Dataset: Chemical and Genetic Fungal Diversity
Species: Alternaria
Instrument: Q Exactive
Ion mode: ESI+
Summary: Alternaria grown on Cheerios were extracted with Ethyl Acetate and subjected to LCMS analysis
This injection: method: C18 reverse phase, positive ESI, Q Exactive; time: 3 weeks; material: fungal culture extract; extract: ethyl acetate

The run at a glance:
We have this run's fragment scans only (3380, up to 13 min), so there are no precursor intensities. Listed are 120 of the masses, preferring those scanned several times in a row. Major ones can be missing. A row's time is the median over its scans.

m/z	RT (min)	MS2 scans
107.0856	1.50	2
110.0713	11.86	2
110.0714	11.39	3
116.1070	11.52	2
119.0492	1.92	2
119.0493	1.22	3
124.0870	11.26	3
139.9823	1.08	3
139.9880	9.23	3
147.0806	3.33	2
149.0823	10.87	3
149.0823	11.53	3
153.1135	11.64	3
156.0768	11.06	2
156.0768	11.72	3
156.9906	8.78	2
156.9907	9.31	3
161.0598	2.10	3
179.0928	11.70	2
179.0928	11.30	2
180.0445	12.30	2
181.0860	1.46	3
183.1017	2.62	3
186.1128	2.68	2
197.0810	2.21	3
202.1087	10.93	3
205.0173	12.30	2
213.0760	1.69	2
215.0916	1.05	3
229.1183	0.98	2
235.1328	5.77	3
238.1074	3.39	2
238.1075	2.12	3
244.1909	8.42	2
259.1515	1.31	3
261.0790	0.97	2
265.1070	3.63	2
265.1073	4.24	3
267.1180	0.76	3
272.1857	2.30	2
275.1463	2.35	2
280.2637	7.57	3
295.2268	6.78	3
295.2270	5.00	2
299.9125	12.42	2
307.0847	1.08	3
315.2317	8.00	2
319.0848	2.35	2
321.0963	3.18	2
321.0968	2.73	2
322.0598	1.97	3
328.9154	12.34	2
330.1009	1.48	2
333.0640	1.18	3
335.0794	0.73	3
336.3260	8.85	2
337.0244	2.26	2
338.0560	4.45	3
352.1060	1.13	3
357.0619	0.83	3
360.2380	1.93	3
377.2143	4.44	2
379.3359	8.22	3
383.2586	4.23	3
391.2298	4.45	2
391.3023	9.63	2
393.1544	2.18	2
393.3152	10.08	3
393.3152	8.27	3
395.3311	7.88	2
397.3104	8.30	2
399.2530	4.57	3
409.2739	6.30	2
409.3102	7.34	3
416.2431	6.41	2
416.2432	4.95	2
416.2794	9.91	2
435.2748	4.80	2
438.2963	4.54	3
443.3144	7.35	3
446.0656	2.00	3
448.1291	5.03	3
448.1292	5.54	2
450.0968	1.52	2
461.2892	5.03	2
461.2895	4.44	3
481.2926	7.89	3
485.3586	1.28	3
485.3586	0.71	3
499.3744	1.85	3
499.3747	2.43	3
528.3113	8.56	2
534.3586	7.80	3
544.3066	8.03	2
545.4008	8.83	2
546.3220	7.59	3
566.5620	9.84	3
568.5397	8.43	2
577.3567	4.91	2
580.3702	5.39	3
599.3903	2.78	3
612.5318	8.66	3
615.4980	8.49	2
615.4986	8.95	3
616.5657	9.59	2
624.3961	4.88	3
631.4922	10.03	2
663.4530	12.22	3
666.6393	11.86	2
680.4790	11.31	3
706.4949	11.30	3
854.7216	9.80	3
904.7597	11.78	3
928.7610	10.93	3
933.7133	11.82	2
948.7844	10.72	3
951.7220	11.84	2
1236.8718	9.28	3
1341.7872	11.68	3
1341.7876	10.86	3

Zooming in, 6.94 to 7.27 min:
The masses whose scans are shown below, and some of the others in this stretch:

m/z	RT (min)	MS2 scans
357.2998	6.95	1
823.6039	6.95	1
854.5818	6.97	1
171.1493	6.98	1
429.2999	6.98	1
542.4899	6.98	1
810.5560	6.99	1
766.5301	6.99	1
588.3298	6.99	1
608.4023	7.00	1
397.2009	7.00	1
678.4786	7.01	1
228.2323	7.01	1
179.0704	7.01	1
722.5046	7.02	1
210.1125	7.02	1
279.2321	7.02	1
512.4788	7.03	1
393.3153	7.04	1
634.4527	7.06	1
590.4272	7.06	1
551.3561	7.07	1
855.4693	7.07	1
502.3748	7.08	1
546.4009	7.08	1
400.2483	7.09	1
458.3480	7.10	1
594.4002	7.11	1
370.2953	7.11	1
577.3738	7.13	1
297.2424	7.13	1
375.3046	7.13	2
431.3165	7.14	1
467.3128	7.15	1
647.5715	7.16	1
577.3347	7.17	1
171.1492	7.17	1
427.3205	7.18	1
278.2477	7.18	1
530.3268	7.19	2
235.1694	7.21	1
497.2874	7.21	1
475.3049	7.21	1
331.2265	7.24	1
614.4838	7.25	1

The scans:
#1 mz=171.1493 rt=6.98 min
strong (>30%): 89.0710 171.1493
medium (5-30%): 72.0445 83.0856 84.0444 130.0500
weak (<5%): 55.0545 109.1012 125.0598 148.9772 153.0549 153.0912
Likely formula C9H18N2O ([M+H]+, ion C9H19N2O+).
Possible structures for C9H18N2O [M+H]+ (probability):
- 3-Cyclohexyl-1,1-dimethylurea, CN(C)C(=O)NC1CCCCC1, p=0.14
- not listed, p=0.86
Annotated peaks:
- 171.1493: C9H19N2O+ (precursor)
- 109.1012: C8H13+
- 89.0710: C3H9N2O+
- 84.0444: C4H6NO+
- 83.0856: C6H11+
- 72.0445: C3H6NO+
- 55.0545: C4H7+

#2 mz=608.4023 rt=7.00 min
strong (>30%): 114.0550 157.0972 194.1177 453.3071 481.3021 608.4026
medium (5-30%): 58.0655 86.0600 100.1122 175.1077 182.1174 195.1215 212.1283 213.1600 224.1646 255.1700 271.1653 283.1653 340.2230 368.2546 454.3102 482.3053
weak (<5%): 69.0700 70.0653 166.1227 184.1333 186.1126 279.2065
Likely formula C31H53N5O7 ([M+H]+, ion C31H54N5O7+). Likely class: Peptidomimetics.
Possible structures for C31H53N5O7 [M+H]+ (probability):
- CCC(C)C1NC(=O)C2CCCN2C(=O)C(C(C)CC)OC(=O)CCNC(=O)C(C)N(C)C(=O)C(C(C)CC)N(C)C1=O, p=0.07
- CCC(C)C1N=C(O)C2CCCN2C(=O)C(CC(C)C)OC(=O)CCN=C(O)C(C)N(C)C(=O)C(C(C)CC)N(C)C1=O, p=0.06
- not listed, p=0.87
Annotated peaks:
- 608.4026: C31H54N5O7+ (precursor)
- 481.3021: C24H41N4O6+
- 453.3071: C23H41N4O5+
- 368.2546: C19H34N3O4+
- 340.2230: C17H30N3O4+
- 283.1653: C14H23N2O4+
- 279.2065: C16H27N2O2+
- 271.1653: C13H23N2O4+
- 255.1700: C13H23N2O3+
- 224.1646: C13H22NO2+
- 213.1600: C11H21N2O2+
- 212.1283: C11H18NO3+
- 194.1177: C11H16NO2+
- 186.1126: C9H16NO3+
- 184.1333: C10H18NO2+
- 182.1174: C10H16NO2+
- 175.1077: C7H15N2O3+
- 166.1227: C10H16NO+
- 157.0972: C7H13N2O2+
- 114.0550: C5H8NO2+
- 100.1122: C6H14N+
- 86.0600: C4H8NO+
- 70.0653: C4H8N+
- 69.0700: C5H9+
- 58.0655: C3H8N+

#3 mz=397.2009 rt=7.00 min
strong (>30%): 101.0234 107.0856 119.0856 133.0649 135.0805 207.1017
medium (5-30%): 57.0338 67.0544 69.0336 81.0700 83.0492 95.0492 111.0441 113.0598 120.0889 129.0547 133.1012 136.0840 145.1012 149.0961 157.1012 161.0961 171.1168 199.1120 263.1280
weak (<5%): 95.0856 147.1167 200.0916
Tentative composition C24H29O5+.
Annotated peaks:
- 263.1280: C15H19O4+
- 207.1017: C12H15O3+
- 199.1120: C14H15O+
- 171.1168: C13H15+
- 161.0961: C11H13O+
- 157.1012: C12H13+
- 149.0961: C10H13O+
- 145.1012: C11H13+
- 135.0805: C9H11O+
- 133.1012: C10H13+
- 133.0649: C9H9O+
- 129.0547: C6H9O3+
- 119.0856: C9H11+
- 113.0598: C6H9O2+
- 111.0441: C6H7O2+
- 107.0856: C8H11+
- 101.0234: C4H5O3+
- 95.0856: C7H11+
- 95.0492: C6H7O+
- 83.0492: C5H7O+
- 81.0700: C6H9+
- 69.0336: C4H5O+
- 67.0544: C5H7+
- 57.0338: C3H5O+

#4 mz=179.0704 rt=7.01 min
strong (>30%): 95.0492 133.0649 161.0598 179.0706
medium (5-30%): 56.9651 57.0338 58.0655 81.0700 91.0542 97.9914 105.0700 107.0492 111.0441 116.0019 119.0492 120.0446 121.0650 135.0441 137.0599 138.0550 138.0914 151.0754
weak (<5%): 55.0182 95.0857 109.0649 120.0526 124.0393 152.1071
Likely formula C10H10O3 ([M+H]+, ion C10H11O3+).
Annotated peaks:
- 179.0706: C10H11O3+ (precursor)
- 161.0598: C10H9O2+
- 151.0754: C9H11O2+
- 137.0599: C8H9O2+
- 135.0441: C8H7O2+
- 133.0649: C9H9O+
- 121.0650: C8H9O+
- 119.0492: C8H7O+
- 111.0441: C6H7O2+
- 109.0649: C7H9O+
- 107.0492: C7H7O+
- 105.0700: C8H9+
- 95.0857: C7H11+
- 95.0492: C6H7O+
- 91.0542: C7H7+
- 81.0700: C6H9+
- 57.0338: C3H5O+
- 55.0182: C3H3O+

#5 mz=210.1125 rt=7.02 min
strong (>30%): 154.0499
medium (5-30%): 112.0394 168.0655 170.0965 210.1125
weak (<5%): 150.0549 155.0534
Composition C11H16NO3+; not identified further.
Annotated peaks:
- 210.1125: C11H16NO3+ (precursor)
- 168.0655: C8H10NO3+
- 154.0499: C7H8NO3+
- 112.0394: C5H6NO2+

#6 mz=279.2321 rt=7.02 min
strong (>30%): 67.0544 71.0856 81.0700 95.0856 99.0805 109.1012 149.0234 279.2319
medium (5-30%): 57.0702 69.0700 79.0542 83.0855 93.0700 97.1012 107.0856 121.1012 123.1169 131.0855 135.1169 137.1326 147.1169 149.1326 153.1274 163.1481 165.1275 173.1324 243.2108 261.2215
Composition C18H31O2+; not identified further.
Annotated peaks:
- 279.2319: C18H31O2+ (precursor)
- 261.2215: C18H29O+
- 243.2108: C18H27+
- 165.1275: C11H17O+
- 163.1481: C12H19+
- 153.1274: C10H17O+
- 149.1326: C11H17+
- 147.1169: C11H15+
- 137.1326: C10H17+
- 135.1169: C10H15+
- 131.0855: C10H11+
- 123.1169: C9H15+
- 121.1012: C9H13+
- 109.1012: C8H13+
- 107.0856: C8H11+
- 99.0805: C6H11O+
- 97.1012: C7H13+
- 95.0856: C7H11+
- 93.0700: C7H9+
- 83.0855: C6H11+
- 81.0700: C6H9+
- 79.0542: C6H7+
- 71.0856: C5H11+
- 69.0700: C5H9+
- 67.0544: C5H7+
- 57.0702: C4H9+

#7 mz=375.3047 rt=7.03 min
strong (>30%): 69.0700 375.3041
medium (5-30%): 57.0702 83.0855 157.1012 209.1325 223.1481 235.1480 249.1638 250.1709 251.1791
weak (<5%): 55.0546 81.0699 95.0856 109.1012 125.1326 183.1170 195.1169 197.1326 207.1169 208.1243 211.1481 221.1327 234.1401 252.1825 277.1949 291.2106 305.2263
Composition C28H39+; not identified further.
Annotated peaks:
- 375.3041: C28H39+ (precursor)
- 305.2263: C23H29+
- 291.2106: C22H27+
- 277.1949: C21H25+
- 251.1791: C19H23+
- 250.1709: C19H22+•
- 249.1638: C19H21+
- 235.1480: C18H19+
- 223.1481: C17H19+
- 221.1327: C17H17+
- 211.1481: C16H19+
- 209.1325: C16H17+
- 207.1169: C16H15+
- 197.1326: C15H17+
- 195.1169: C15H15+
- 183.1170: C14H15+
- 157.1012: C12H13+
- 125.1326: C9H17+
- 109.1012: C8H13+
- 95.0856: C7H11+
- 83.0855: C6H11+
- 81.0699: C6H9+
- 69.0700: C5H9+
- 57.0702: C4H9+
- 55.0546: C4H7+

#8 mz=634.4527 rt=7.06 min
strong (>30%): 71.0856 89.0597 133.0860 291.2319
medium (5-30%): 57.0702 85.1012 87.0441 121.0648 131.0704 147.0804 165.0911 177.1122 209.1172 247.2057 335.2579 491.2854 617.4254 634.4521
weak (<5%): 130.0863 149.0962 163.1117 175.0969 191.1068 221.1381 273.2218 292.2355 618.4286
[M+NH4]+, C33H60O10, CCCCCCCCCc1ccc(OCCOCCOCCOCCOCCOCCOCCOCCOCCO)cc1, Nonoxynol-9 [level 2] A positional isomer or stereoisomer could give the same spectrum.
Annotated peaks:
- 634.4521: C33H64NO10+ (precursor)
- 617.4254: C33H61O10+
- 491.2854: C24H43O10+ (*c1ccc(OCCOCCOCCOCCOCCOCCOCCOCCOCCO)cc1)
- 335.2579: C21H35O3+ (*CCOCCOCCOc1ccc(CCCCCCCCC)cc1)
- 291.2319: C19H31O2+ (*CCOCCOc1ccc(CCCCCCCCC)cc1)
- 273.2218: C19H29O+
- 247.2057: C17H27O+ (*CCOc1ccc(CCCCCCCCC)cc1)
- 221.1381: C10H21O5+ (*CCOCCOCCOCCOCCO)
- 209.1172: C12H17O3+
- 191.1068: C12H15O2+
- 177.1122: C8H17O4+ (*CCOCCOCCOCCO)
- 175.0969: C8H15O4+
- 165.0911: C10H13O2+
- 163.1117: C11H15O+
- 149.0962: C10H13O+
- 147.0804: C10H11O+
- 133.0860: C6H13O3+ (*CCOCCOCCO)
- 131.0704: C6H11O3+
- 121.0648: C8H9O+
- 89.0597: C4H9O2+ (*CCOCCO)
- 87.0441: C4H7O2+
- 85.1012: C6H13+ (*CCCCCC)
- 71.0856: C5H11+ (*CCCCC)
- 57.0702: C4H9+ (*CCCC)

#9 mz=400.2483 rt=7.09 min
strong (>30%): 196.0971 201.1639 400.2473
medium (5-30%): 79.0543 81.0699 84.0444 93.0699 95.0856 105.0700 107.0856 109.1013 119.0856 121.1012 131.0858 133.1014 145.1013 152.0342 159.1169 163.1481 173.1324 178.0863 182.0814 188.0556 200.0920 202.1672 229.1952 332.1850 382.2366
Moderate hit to Altersetin, CC=CC=CC1C=CC2CC(C)CCC2C1(C)C(O)=C1C(=O)C(C(C)O)N=C1O; C24H33NO4 as [M+H]+. The formula is firmer than the structure. The isomer CC=CC=CC1C=CC2CC(C)CCC2C1(C)C(=O)c1c(O)[nH]c(C(C)O)c1O fits about as well.
Annotated peaks:
- 400.2473: C24H34NO4+ (precursor)
- 382.2366: C24H32NO3+
- 332.1850: C19H26NO4+
- 201.1639: C15H21+
- 196.0971: C10H14NO3+
- 182.0814: C9H12NO3+
- 178.0863: C10H12NO2+
- 173.1324: C13H17+
- 163.1481: C12H19+
- 159.1169: C12H15+
- 152.0342: C7H6NO3+
- 145.1013: C11H13+
- 133.1014: C10H13+
- 131.0858: C10H11+
- 121.1012: C9H13+
- 119.0856: C9H11+
- 109.1013: C8H13+
- 107.0856: C8H11+
- 105.0700: C8H9+
- 95.0856: C7H11+
- 93.0699: C7H9+
- 84.0444: C4H6NO+
- 81.0699: C6H9+
- 79.0543: C6H7+

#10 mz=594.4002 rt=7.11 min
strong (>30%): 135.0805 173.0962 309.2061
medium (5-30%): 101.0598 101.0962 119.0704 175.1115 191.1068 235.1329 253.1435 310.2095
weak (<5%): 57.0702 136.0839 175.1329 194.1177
Likely formula C33H52O8 ([M+NH4]+, ion C33H56NO8+). Likely class: Benzene and substituted derivatives.
Possible structures for C33H52O8 [M+NH4]+ (probability):
- CCCCOCCOCC(O)COc1ccc(C(C)(C)c2ccc(OCC(O)COCCOCCCC)cc2)cc1 (in silico), p=0.21
- not listed, p=0.79
Annotated peaks:
- 309.2061: C18H29O4+
- 253.1435: C14H21O4+
- 235.1329: C14H19O3+
- 194.1177: C11H16NO2+
- 191.1068: C12H15O2+
- 175.1329: C9H19O3+
- 175.1115: C12H15O+
- 173.0962: C12H13O+
- 135.0805: C9H11O+
- 119.0704: C5H11O3+
- 101.0962: C6H13O+
- 101.0598: C5H9O2+

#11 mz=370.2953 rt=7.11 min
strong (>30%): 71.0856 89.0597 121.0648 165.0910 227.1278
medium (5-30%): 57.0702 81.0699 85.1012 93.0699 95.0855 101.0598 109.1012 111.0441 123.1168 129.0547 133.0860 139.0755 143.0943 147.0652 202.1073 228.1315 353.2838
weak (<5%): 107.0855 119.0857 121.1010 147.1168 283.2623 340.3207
Likely formula C21H36O4 ([M+NH4]+, ion C21H40NO4+). Likely class: Phenol ethers.
Annotated peaks:
- 283.2623: C18H35O2+
- 227.1278: C12H19O4+
- 202.1073: C9H16NO4+
- 165.0910: C10H13O2+
- 147.0652: C6H11O4+
- 139.0755: C8H11O2+
- 129.0547: C6H9O3+
- 123.1168: C9H15+
- 121.1010: C9H13+
- 121.0648: C8H9O+
- 111.0441: C6H7O2+
- 109.1012: C8H13+
- 107.0855: C8H11+
- 101.0598: C5H9O2+
- 95.0855: C7H11+
- 93.0699: C7H9+
- 85.1012: C6H13+
- 81.0699: C6H9+
- 71.0856: C5H11+
- 57.0702: C4H9+

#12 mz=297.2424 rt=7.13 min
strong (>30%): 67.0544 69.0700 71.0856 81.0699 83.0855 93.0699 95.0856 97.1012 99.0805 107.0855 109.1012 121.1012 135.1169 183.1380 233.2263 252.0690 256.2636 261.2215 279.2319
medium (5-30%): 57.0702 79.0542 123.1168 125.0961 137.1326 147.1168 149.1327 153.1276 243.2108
Composition C18H33O3+; not identified further.
Annotated peaks:
- 279.2319: C18H31O2+
- 261.2215: C18H29O+
- 243.2108: C18H27+
- 233.2263: C17H29+
- 183.1380: C11H19O2+
- 153.1276: C10H17O+
- 149.1327: C11H17+
- 147.1168: C11H15+
- 137.1326: C10H17+
- 135.1169: C10H15+
- 125.0961: C8H13O+
- 123.1168: C9H15+
- 121.1012: C9H13+
- 109.1012: C8H13+
- 107.0855: C8H11+
- 99.0805: C6H11O+
- 97.1012: C7H13+
- 95.0856: C7H11+
- 93.0699: C7H9+
- 83.0855: C6H11+
- 81.0699: C6H9+
- 79.0542: C6H7+
- 71.0856: C5H11+
- 69.0700: C5H9+
- 67.0544: C5H7+
- 57.0702: C4H9+

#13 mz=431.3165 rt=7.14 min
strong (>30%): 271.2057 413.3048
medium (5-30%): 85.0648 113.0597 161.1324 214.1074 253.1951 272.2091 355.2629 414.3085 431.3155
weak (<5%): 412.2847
Likely formula C27H42O4 ([M+H]+, ion C27H43O4+). Likely class: Steroids and steroid derivatives.
Annotated peaks:
- 431.3155: C27H43O4+ (precursor)
- 413.3048: C27H41O3+
- 355.2629: C24H35O2+
- 271.2057: C19H27O+
- 253.1951: C19H25+
- 161.1324: C12H17+
- 113.0597: C6H9O2+
- 85.0648: C5H9O+

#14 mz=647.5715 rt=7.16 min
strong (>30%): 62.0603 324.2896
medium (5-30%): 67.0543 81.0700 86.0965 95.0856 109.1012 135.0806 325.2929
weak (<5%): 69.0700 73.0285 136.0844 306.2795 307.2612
Composition C40H75N2O4+; not identified further.
Annotated peaks:
- 324.2896: C20H38NO2+
- 306.2795: C20H36NO+
- 135.0806: C9H11O+
- 109.1012: C8H13+
- 95.0856: C7H11+
- 86.0965: C5H12N+
- 81.0700: C6H9+
- 67.0543: C5H7+
- 62.0603: C2H8NO+

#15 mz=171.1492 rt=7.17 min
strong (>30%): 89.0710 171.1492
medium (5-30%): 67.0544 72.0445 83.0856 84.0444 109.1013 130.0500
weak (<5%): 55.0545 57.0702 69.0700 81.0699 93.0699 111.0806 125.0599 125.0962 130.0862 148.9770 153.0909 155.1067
Likely formula C9H18N2O ([M+H]+, ion C9H19N2O+).
Possible structures for C9H18N2O [M+H]+ (probability):
- 3-Cyclohexyl-1,1-dimethylurea, CN(C)C(=O)NC1CCCCC1, p=0.14
- not listed, p=0.86
Annotated peaks:
- 171.1492: C9H19N2O+ (precursor)
- 111.0806: C7H11O+
- 109.1013: C8H13+
- 89.0710: C3H9N2O+
- 84.0444: C4H6NO+
- 83.0856: C6H11+
- 81.0699: C6H9+
- 72.0445: C3H6NO+
- 67.0544: C5H7+
- 55.0545: C4H7+

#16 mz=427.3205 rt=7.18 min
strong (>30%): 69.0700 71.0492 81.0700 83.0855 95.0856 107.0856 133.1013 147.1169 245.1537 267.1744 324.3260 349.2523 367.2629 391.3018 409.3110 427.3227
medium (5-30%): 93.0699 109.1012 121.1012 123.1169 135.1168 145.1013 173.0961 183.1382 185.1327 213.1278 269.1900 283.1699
Composition C28H43O3+; not identified further.
Annotated peaks:
- 427.3227: C28H43O3+ (precursor)
- 409.3110: C28H41O2+
- 367.2629: C25H35O2+
- 349.2523: C25H33O+
- 283.1699: C19H23O2+
- 269.1900: C19H25O+
- 267.1744: C19H23O+
- 245.1537: C16H21O2+
- 213.1278: C15H17O+
- 185.1327: C14H17+
- 183.1382: C11H19O2+
- 173.0961: C12H13O+
- 147.1169: C11H15+
- 145.1013: C11H13+
- 135.1168: C10H15+
- 133.1013: C10H13+
- 123.1169: C9H15+
- 121.1012: C9H13+
- 109.1012: C8H13+
- 107.0856: C8H11+
- 95.0856: C7H11+
- 93.0699: C7H9+
- 83.0855: C6H11+
- 81.0700: C6H9+
- 71.0492: C4H7O+
- 69.0700: C5H9+

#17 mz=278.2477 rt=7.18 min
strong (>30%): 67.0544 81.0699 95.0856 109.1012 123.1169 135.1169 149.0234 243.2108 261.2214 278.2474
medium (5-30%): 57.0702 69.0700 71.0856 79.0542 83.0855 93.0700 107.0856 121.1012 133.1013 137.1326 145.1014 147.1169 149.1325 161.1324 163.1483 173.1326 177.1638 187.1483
Composition C18H32NO+; not identified further.
Annotated peaks:
- 278.2474: C18H32NO+ (precursor)
- 261.2214: C18H29O+
- 243.2108: C18H27+
- 177.1638: C13H21+
- 163.1483: C12H19+
- 161.1324: C12H17+
- 149.1325: C11H17+
- 147.1169: C11H15+
- 145.1014: C11H13+
- 137.1326: C10H17+
- 135.1169: C10H15+
- 133.1013: C10H13+
- 123.1169: C9H15+
- 121.1012: C9H13+
- 109.1012: C8H13+
- 107.0856: C8H11+
- 95.0856: C7H11+
- 93.0700: C7H9+
- 83.0855: C6H11+
- 81.0699: C6H9+
- 79.0542: C6H7+
- 71.0856: C5H11+
- 69.0700: C5H9+
- 67.0544: C5H7+
- 57.0702: C4H9+

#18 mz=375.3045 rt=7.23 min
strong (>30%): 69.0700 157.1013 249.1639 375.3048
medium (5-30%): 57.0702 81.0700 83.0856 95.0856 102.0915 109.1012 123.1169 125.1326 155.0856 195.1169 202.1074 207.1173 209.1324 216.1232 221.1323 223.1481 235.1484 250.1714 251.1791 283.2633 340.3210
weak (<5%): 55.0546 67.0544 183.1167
Composition C28H39+; not identified further.
Annotated peaks:
- 375.3048: C28H39+ (precursor)
- 251.1791: C19H23+
- 250.1714: C19H22+•
- 249.1639: C19H21+
- 235.1484: C18H19+
- 223.1481: C17H19+
- 221.1323: C17H17+
- 209.1324: C16H17+
- 207.1173: C16H15+
- 195.1169: C15H15+
- 183.1167: C14H15+
- 157.1013: C12H13+
- 155.0856: C12H11+
- 125.1326: C9H17+
- 123.1169: C9H15+
- 109.1012: C8H13+
- 95.0856: C7H11+
- 83.0856: C6H11+
- 81.0700: C6H9+
- 69.0700: C5H9+
- 67.0544: C5H7+
- 57.0702: C4H9+
- 55.0546: C4H7+

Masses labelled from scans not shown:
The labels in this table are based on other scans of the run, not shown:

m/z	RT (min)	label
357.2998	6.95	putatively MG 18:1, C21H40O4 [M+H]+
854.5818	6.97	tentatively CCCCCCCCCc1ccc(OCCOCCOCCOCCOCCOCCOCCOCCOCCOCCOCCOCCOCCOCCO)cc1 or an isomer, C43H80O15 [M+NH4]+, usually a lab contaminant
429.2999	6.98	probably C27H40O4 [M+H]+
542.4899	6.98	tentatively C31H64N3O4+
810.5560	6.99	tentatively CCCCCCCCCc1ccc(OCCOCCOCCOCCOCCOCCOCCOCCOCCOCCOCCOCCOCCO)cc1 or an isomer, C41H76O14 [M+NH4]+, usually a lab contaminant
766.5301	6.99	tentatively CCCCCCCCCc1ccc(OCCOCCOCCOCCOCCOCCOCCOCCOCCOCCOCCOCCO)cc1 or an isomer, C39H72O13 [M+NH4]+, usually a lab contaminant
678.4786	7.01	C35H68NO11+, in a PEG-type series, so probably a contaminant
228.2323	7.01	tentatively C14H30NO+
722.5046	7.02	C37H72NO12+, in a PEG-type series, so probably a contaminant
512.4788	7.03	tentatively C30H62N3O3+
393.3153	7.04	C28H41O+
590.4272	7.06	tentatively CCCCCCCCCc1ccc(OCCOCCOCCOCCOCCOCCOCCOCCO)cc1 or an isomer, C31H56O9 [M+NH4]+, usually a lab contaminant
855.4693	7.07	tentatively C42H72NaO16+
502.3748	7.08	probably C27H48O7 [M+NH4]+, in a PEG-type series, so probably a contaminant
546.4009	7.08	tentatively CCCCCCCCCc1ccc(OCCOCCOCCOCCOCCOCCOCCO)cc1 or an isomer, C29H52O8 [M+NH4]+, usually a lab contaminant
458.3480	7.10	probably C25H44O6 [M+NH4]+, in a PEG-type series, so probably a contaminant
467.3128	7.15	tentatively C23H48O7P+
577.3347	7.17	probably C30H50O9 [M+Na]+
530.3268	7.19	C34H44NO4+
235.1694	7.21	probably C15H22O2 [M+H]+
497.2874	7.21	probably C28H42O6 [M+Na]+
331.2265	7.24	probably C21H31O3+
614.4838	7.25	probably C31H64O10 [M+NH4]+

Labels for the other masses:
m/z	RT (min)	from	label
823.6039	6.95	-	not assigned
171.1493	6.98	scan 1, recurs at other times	probably C9H18N2O [M+H]+ (perhaps background, or a peak's tail)
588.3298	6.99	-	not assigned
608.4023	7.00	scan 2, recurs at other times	probably C31H53N5O7 [M+H]+ (perhaps background, or a peak's tail)
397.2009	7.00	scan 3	tentatively C24H29O5+
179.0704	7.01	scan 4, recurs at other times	probably C10H10O3 [M+H]+ (perhaps background, or a peak's tail)
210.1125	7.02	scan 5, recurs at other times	C11H16NO3+ (perhaps background, or a peak's tail)
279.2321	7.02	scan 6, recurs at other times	C18H31O2+ (perhaps background, or a peak's tail)
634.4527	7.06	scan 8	putatively Nonoxynol-9, C33H60O10 [M+NH4]+, usually a lab contaminant
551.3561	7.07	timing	probably [M+Na]+ of the molecule that gives 546.4009 (tentatively CCCCCCCCCc1ccc(OCCOCCOCCOCCOCCOCCOCCO)cc1 or an isomer), usually a lab contaminant
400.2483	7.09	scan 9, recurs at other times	tentatively Altersetin or an isomer, C24H33NO4 [M+H]+ (perhaps background, or a peak's tail)
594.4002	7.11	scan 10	probably C33H52O8 [M+NH4]+
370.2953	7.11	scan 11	probably C21H36O4 [M+NH4]+
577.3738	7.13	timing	probably [M+H]+ of the molecule that gives 594.4002 (C33H52O8)
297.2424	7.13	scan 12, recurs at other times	C18H33O3+ (perhaps background, or a peak's tail)
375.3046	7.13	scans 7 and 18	C28H39+
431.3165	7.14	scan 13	probably C27H42O4 [M+H]+
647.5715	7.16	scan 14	C40H75N2O4+
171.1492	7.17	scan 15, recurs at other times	probably C9H18N2O [M+H]+ (perhaps background, or a peak's tail)
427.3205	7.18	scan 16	C28H43O3+
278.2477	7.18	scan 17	C18H32NO+
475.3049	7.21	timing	probably [M+H]+ of the molecule that gives 497.2874 (C28H42O6)

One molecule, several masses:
- At 7.08 min, 2 masses probably come from one molecule, tentatively CCCCCCCCCc1ccc(OCCOCCOCCOCCOCCOCCOCCO)cc1 or an isomer (C29H52O8), usually a lab contaminant: 546.4009 [M+NH4]+ and 551.3561 [M+Na]+.
- At 7.11 min, 2 masses probably come from one molecule, C33H52O8: 594.4002 [M+NH4]+ and 577.3738 [M+H]+.
- At 7.21 min, 2 masses probably come from one molecule, C28H42O6: 497.2874 [M+Na]+ and 475.3049 [M+H]+.